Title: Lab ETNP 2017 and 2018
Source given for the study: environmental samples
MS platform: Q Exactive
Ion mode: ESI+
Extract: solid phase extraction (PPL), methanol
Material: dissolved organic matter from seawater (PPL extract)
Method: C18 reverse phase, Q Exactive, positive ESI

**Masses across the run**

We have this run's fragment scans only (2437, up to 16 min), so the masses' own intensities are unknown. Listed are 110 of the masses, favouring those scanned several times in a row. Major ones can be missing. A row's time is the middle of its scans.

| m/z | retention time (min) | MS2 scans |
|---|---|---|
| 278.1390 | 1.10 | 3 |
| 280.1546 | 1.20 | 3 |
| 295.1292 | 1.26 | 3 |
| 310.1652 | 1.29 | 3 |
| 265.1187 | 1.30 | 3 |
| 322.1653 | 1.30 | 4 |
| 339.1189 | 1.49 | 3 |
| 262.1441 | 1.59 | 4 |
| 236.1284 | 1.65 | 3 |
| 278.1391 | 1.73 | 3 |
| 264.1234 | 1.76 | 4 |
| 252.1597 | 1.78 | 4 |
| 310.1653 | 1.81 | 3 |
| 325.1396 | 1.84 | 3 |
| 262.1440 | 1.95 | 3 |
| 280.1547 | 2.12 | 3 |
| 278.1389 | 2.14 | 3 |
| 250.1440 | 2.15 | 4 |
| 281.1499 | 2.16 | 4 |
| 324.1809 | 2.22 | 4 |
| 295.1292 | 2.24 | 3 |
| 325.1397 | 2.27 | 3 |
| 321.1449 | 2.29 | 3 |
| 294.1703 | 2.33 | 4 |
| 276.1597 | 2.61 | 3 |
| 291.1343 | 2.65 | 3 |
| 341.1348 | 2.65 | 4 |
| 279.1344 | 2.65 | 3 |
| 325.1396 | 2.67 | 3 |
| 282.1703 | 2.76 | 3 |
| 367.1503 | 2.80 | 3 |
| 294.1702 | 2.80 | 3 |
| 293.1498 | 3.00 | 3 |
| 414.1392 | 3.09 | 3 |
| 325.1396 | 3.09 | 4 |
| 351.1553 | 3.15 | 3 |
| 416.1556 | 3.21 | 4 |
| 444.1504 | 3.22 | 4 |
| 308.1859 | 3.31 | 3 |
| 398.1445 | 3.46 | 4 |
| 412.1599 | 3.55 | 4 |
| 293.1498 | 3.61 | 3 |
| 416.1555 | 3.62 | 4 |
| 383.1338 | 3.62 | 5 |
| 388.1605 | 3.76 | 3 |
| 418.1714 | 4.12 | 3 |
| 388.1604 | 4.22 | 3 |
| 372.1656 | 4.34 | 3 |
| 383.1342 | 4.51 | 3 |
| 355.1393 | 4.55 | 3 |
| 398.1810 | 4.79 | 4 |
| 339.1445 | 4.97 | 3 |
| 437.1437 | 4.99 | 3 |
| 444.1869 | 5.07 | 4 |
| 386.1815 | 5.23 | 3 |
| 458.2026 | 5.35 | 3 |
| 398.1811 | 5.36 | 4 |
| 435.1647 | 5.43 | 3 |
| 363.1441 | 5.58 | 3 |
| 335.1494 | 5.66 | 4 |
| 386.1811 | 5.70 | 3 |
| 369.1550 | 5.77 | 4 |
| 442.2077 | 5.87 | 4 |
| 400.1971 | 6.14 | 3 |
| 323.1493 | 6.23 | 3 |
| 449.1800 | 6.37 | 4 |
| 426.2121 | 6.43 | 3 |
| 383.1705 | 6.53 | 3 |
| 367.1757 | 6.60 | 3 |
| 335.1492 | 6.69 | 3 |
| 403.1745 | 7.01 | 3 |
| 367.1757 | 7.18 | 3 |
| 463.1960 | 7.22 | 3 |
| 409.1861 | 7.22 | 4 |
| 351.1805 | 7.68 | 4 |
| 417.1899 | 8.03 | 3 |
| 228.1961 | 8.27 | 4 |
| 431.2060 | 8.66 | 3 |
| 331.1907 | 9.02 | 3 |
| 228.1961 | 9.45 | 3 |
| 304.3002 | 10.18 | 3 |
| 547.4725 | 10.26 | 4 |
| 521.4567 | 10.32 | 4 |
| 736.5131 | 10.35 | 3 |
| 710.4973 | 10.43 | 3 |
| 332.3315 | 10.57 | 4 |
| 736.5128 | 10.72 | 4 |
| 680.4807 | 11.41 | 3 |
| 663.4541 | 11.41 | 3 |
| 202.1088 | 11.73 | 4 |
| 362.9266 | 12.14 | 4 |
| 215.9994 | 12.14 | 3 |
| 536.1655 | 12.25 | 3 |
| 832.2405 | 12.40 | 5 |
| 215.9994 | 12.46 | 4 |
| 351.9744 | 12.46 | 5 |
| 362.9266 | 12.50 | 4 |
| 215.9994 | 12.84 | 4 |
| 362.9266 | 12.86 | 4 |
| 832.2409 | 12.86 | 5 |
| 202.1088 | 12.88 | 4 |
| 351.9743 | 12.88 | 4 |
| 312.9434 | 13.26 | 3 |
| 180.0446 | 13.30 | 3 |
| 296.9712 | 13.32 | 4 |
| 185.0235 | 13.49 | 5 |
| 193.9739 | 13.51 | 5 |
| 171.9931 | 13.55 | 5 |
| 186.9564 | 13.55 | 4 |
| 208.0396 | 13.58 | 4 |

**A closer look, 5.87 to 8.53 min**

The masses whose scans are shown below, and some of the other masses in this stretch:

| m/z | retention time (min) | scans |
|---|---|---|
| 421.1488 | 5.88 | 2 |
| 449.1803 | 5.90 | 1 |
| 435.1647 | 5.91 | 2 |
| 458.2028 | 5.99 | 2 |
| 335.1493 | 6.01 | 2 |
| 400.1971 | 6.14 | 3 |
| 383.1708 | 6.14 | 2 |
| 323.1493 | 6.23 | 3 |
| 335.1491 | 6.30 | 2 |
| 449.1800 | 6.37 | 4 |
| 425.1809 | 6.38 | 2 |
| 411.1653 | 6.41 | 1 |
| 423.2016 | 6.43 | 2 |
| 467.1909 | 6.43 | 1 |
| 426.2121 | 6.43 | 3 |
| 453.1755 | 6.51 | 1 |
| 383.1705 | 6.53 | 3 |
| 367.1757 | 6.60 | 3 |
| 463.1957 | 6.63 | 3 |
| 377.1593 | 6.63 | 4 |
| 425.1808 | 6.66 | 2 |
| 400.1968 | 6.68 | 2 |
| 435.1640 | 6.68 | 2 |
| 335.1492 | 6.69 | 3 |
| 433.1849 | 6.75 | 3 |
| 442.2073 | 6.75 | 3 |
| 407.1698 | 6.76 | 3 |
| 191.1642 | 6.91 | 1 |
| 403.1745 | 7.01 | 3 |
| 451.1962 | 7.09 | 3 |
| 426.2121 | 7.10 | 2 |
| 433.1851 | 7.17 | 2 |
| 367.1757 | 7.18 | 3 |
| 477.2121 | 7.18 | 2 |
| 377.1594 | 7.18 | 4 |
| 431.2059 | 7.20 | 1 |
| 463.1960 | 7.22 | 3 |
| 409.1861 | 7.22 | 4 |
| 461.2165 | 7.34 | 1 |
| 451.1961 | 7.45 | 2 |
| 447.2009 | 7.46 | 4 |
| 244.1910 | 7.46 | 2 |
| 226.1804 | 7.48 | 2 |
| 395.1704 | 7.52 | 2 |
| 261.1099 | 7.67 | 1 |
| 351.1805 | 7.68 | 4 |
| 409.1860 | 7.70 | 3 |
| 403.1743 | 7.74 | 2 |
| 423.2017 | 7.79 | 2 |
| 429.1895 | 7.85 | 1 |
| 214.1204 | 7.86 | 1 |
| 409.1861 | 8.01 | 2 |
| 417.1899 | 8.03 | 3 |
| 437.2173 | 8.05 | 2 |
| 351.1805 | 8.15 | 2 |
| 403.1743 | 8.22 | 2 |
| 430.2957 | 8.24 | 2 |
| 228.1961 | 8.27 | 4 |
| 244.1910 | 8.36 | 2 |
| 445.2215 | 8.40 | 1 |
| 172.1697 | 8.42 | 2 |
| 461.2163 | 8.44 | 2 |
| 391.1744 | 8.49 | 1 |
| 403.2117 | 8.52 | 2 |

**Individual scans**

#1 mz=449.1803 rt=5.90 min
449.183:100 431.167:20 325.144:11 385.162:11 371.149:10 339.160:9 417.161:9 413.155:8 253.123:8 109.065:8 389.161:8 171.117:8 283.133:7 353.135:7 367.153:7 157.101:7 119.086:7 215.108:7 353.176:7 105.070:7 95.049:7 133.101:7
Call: Composition C23H29O9+; not identified further. This scan alone may not settle the call.

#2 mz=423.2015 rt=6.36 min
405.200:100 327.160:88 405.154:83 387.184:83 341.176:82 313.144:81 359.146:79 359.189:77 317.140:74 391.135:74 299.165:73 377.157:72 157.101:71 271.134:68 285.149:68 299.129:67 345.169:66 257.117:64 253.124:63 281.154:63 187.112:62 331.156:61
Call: Ion C22H31O8+, likely [M+H]+ of C22H30O8; structure open.

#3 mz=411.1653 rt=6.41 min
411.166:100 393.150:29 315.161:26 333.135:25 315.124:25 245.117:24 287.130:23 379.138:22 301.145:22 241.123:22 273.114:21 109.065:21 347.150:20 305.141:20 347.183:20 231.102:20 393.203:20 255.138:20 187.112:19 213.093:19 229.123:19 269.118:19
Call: Precursor loses CH2O2 + H2O to 347.150, C6H12O6 to 231.102. Ion C20H27O9+, likely [M+H]+ of C20H26O9; structure open.

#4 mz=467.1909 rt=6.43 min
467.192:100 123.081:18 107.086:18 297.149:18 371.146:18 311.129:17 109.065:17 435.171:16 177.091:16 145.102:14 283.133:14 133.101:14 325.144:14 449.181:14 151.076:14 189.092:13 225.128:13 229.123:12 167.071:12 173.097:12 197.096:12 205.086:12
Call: Precursor loses H2O to 449.181. Best ion formula, uncertain: C23H31O10+.

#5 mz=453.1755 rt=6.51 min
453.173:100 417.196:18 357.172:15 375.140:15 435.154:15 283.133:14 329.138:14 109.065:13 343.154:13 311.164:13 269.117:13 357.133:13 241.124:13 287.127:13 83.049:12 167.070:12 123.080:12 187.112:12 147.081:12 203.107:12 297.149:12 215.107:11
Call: Ion C22H29O10+, likely [M+H]+ of C22H28O10; structure open. This scan alone may not settle the call.
Structure candidates for C22H28O10 [M+H]+, most likely first:
  CC(=O)OC1C(C)C2(O)C(O)C(=O)OC3CC4C(C)=CC(=O)C(O)C4(C)C4C1(O)OCC342 0.12
  COC(=O)C12CCC3C(C)(CC(=O)O)C(C(C)=O)CC4OC(=O)C(OC(C)=O)C1C43CO2 (in silico) 0.05
  not listed 0.83

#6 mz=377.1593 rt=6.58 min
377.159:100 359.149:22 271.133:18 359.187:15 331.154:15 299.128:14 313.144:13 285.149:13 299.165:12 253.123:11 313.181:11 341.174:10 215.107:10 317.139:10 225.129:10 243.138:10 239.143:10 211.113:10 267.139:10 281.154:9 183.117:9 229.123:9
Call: Precursor loses H2O to 359.149, CH2O2 to 331.154, CH2O2 + H2O to 313.144, C6H10O5 to 215.107. Best ion formula, uncertain: C20H25O7+.

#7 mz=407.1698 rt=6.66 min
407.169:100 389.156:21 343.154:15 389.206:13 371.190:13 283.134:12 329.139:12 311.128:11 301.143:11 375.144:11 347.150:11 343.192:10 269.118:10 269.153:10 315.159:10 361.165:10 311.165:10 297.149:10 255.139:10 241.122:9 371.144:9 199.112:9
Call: Precursor loses CH4O to 375.144, CH2O2 to 361.165, C2H4O2 to 347.150, CH2O2 + H2O to 343.154. Ion C21H27O8+, likely [M+H]+ of C21H26O8; structure open.

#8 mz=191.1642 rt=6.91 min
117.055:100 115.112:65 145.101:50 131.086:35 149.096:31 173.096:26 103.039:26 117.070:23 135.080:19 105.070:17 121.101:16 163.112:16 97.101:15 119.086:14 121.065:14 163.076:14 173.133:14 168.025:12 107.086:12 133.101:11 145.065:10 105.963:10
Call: Best ion formula, uncertain: C10H23O3+. Some main peaks are unassigned, so the spectrum may be mixed.

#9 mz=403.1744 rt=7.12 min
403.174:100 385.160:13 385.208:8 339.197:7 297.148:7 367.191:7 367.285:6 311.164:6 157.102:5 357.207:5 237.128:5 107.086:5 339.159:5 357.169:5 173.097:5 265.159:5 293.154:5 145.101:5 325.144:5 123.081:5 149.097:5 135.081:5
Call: Precursor loses CH2O2 to 357.169, CH2O2 + H2O to 339.159. Best ion formula, uncertain: C22H27O7+. This scan alone may not settle the call.

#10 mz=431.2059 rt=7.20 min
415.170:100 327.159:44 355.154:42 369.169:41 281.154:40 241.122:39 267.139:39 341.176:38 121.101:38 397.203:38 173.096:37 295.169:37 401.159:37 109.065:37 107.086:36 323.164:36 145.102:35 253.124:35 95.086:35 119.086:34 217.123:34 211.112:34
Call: Composition C24H31O7+; not identified further. This scan alone may not settle the call.
Structure candidates for C24H30O7 [M+H]+, most likely first:
  Terretonin C, C=C1CC2(O)C3(C)CCC(=O)C(C)(C)C3=C(O)C(=O)C2(C)C2C(=O)OC(C)C(=O)C12C 0.16
  CC1OC2OC(=O)C3(C)CC4=C(CO)C5=C(CCC4(C)C(C1=O)C23)C(C)(C)OC(=O)C5 0.10
  not listed 0.74

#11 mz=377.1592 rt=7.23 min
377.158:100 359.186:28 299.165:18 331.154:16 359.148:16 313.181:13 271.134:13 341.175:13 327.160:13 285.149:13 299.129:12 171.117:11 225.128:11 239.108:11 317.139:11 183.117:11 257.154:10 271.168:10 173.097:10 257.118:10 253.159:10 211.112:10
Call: Precursor loses H2O to 359.148, CH2O2 to 331.154, C2H4O2 to 317.139. Composition C20H25O7+; not identified further.

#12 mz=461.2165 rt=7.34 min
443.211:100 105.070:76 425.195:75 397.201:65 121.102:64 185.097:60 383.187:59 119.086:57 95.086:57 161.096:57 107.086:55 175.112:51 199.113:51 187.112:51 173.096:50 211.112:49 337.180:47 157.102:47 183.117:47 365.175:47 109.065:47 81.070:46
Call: Precursor loses 2 H2O to 425.195, CH2O2 + H2O to 397.201. Ion C25H33O8+, likely [M+H]+ of C25H32O8; structure open. This scan alone may not settle the call.

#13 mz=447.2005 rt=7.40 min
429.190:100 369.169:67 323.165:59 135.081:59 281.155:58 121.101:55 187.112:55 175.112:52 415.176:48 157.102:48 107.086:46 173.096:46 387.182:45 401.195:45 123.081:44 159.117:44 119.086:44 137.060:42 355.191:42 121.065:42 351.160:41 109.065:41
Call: Precursor loses H2O to 429.190, CH2O2 to 401.195. Composition C24H31O8+; not identified further. This scan alone may not settle the call.

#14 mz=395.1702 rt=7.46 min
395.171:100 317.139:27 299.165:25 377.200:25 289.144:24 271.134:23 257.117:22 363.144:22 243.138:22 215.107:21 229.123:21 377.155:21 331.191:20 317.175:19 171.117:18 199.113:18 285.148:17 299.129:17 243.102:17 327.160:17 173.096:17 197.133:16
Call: Precursor loses CH4O to 363.144, C6H12O6 to 215.107. Ion C20H27O8+, likely [M+H]+ of C20H26O8; structure open.
Structure candidates for C20H26O8 [M+H]+, most likely first:
  C=C1CC2OC(=O)C(C)C2C(CC(=O)O)(C(=O)OC)C1CCC(C)=CC(=O)O 0.08
  COC(=O)C(C)C1OC(=O)C=C2C1C(O)C1OC(=O)C3(C)CCC(O)C2(C)C13 0.05
  not listed 0.87

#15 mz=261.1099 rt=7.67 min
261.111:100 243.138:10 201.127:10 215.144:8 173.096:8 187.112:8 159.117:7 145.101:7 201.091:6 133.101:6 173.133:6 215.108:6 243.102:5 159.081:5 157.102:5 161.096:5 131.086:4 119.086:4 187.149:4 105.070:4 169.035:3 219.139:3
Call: Ion C13H18NaO4+, likely [M+Na]+ of C13H18O4; structure open.

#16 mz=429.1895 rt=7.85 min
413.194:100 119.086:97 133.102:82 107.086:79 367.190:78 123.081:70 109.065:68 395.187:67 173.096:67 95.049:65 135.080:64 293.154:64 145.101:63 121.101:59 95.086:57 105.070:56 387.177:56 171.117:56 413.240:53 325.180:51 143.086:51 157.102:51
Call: Best ion formula, uncertain: C22H30NaO7+. This scan alone may not settle the call.

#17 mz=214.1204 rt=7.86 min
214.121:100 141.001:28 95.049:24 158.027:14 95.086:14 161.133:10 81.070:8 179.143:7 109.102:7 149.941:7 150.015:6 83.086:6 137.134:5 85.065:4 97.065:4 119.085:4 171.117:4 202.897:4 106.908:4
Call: Composition C12H17NNaO+; not identified further. Class: Benzene and substituted derivatives. Another ion of the same compound would help confirm this.

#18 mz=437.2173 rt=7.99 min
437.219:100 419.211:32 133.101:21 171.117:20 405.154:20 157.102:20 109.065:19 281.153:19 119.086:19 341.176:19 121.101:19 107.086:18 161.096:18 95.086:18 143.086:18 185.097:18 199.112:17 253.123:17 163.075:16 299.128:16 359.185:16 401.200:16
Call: Best ion formula, uncertain: C23H33O8+.

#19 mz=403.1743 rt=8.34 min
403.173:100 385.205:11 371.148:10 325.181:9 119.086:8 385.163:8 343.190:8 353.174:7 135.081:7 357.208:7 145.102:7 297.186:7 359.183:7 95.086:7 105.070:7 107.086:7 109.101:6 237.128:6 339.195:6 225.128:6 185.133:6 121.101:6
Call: Precursor loses H2O to 385.163, CH4O to 371.148. Best ion formula, uncertain: C22H27O7+. This scan alone may not settle the call.

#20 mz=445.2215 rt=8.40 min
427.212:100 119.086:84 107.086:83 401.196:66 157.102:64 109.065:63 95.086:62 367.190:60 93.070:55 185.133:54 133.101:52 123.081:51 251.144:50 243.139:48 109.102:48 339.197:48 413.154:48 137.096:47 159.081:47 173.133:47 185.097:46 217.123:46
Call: Best ion formula, uncertain: C25H33O7+. This scan alone may not settle the call.

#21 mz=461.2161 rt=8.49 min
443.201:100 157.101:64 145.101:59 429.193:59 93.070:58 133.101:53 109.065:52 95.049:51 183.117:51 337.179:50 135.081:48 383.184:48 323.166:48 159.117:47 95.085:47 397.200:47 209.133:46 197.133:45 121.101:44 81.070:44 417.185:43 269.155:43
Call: Precursor loses CH2O2 + H2O to 397.200. Composition C25H33O8+; not identified further. This scan alone may not settle the call.

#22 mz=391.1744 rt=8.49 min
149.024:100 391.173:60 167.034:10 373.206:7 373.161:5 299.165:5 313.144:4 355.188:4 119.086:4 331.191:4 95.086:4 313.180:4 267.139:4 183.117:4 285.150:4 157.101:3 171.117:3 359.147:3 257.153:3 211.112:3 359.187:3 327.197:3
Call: Candidate ion formulas, none certain: C21H27O7+, score 0.66. The first would be C21H26O7 as [M+H]+.

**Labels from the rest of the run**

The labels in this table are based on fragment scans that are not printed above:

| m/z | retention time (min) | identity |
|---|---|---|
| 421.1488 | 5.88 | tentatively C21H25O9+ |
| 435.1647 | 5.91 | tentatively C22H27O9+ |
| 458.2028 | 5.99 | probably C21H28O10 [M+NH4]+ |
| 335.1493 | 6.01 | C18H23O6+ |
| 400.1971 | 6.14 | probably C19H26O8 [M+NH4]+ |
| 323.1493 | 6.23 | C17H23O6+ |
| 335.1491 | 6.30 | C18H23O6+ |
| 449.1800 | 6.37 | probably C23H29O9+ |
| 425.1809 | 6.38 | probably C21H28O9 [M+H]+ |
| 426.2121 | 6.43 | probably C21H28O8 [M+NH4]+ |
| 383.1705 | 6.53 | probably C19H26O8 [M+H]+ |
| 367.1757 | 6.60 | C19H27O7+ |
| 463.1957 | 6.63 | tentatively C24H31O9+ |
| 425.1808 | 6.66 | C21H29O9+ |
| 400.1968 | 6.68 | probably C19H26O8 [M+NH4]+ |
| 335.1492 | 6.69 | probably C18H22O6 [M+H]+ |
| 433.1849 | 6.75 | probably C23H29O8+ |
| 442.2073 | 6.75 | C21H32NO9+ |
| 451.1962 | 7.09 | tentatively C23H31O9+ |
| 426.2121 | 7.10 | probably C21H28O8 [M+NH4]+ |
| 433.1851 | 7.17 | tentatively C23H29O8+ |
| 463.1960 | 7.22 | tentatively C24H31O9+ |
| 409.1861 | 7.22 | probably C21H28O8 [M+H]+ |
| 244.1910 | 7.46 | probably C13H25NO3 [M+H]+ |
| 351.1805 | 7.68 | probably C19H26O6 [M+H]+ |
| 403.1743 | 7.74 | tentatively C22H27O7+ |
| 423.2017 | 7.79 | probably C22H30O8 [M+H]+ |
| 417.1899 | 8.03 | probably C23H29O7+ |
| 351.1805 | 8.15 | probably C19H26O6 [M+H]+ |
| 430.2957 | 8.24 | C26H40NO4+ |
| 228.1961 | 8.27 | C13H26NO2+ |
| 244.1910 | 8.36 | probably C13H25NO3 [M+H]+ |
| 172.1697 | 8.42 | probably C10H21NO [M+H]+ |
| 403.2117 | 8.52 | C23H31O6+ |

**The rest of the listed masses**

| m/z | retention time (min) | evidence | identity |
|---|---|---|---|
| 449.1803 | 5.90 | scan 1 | probably C23H29O9+ |
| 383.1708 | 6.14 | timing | probably [M+H]+ of the molecule that gives 400.1971 (C19H26O8) |
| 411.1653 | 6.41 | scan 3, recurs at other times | probably C20H26O9 [M+H]+ (perhaps background, or a peak's tail) |
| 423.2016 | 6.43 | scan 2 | probably C22H30O8 [M+H]+ |
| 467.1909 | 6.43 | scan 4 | tentatively C23H31O10+ |
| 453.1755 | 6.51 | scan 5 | probably C22H28O10 [M+H]+ |
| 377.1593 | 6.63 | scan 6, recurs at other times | tentatively C20H25O7+ (perhaps background, or a peak's tail) |
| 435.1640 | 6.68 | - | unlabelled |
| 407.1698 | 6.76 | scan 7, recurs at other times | probably C21H26O8 [M+H]+ (perhaps background, or a peak's tail) |
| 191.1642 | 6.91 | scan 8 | tentatively C10H23O3+ (the spectrum may be mixed) |
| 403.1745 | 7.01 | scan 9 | tentatively C22H27O7+ |
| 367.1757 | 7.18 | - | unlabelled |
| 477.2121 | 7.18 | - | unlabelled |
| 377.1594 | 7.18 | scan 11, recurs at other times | C20H25O7+ (perhaps background, or a peak's tail) |
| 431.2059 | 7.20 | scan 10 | probably C24H31O7+ |
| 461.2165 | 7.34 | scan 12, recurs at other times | probably C25H32O8 [M+H]+ (perhaps background, or a peak's tail) |
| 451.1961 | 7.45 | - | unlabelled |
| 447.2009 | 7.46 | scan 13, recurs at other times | probably C24H31O8+ (perhaps background, or a peak's tail) |
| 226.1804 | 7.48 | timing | probably [M+H-H2O]+ of the molecule that gives 244.1910 (C13H25NO3) |
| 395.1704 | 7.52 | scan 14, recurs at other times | probably C20H26O8 [M+H]+ (perhaps background, or a peak's tail) |
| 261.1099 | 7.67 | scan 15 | probably C13H18O4 [M+Na]+ |
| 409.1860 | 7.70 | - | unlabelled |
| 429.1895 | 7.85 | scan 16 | tentatively C22H30NaO7+ |
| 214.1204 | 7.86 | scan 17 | probably C12H17NNaO+ |
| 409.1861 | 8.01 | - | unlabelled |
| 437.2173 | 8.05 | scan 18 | tentatively C23H33O8+ |
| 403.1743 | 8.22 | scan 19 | tentatively C22H27O7+ |
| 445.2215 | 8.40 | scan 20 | tentatively C25H33O7+ |
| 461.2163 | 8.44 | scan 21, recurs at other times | probably C25H33O8+ (perhaps background, or a peak's tail) |
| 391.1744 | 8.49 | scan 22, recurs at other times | unlabelled (perhaps background, or a peak's tail) |

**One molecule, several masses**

- At 6.14 min, 2 masses probably come from one molecule, C19H26O8: 400.1971 [M+NH4]+ and 383.1708 [M+H]+.
- At 7.46 min, 2 masses probably come from one molecule, C13H25NO3: 244.1910 [M+H]+ and 226.1804 [M+H-H2O]+.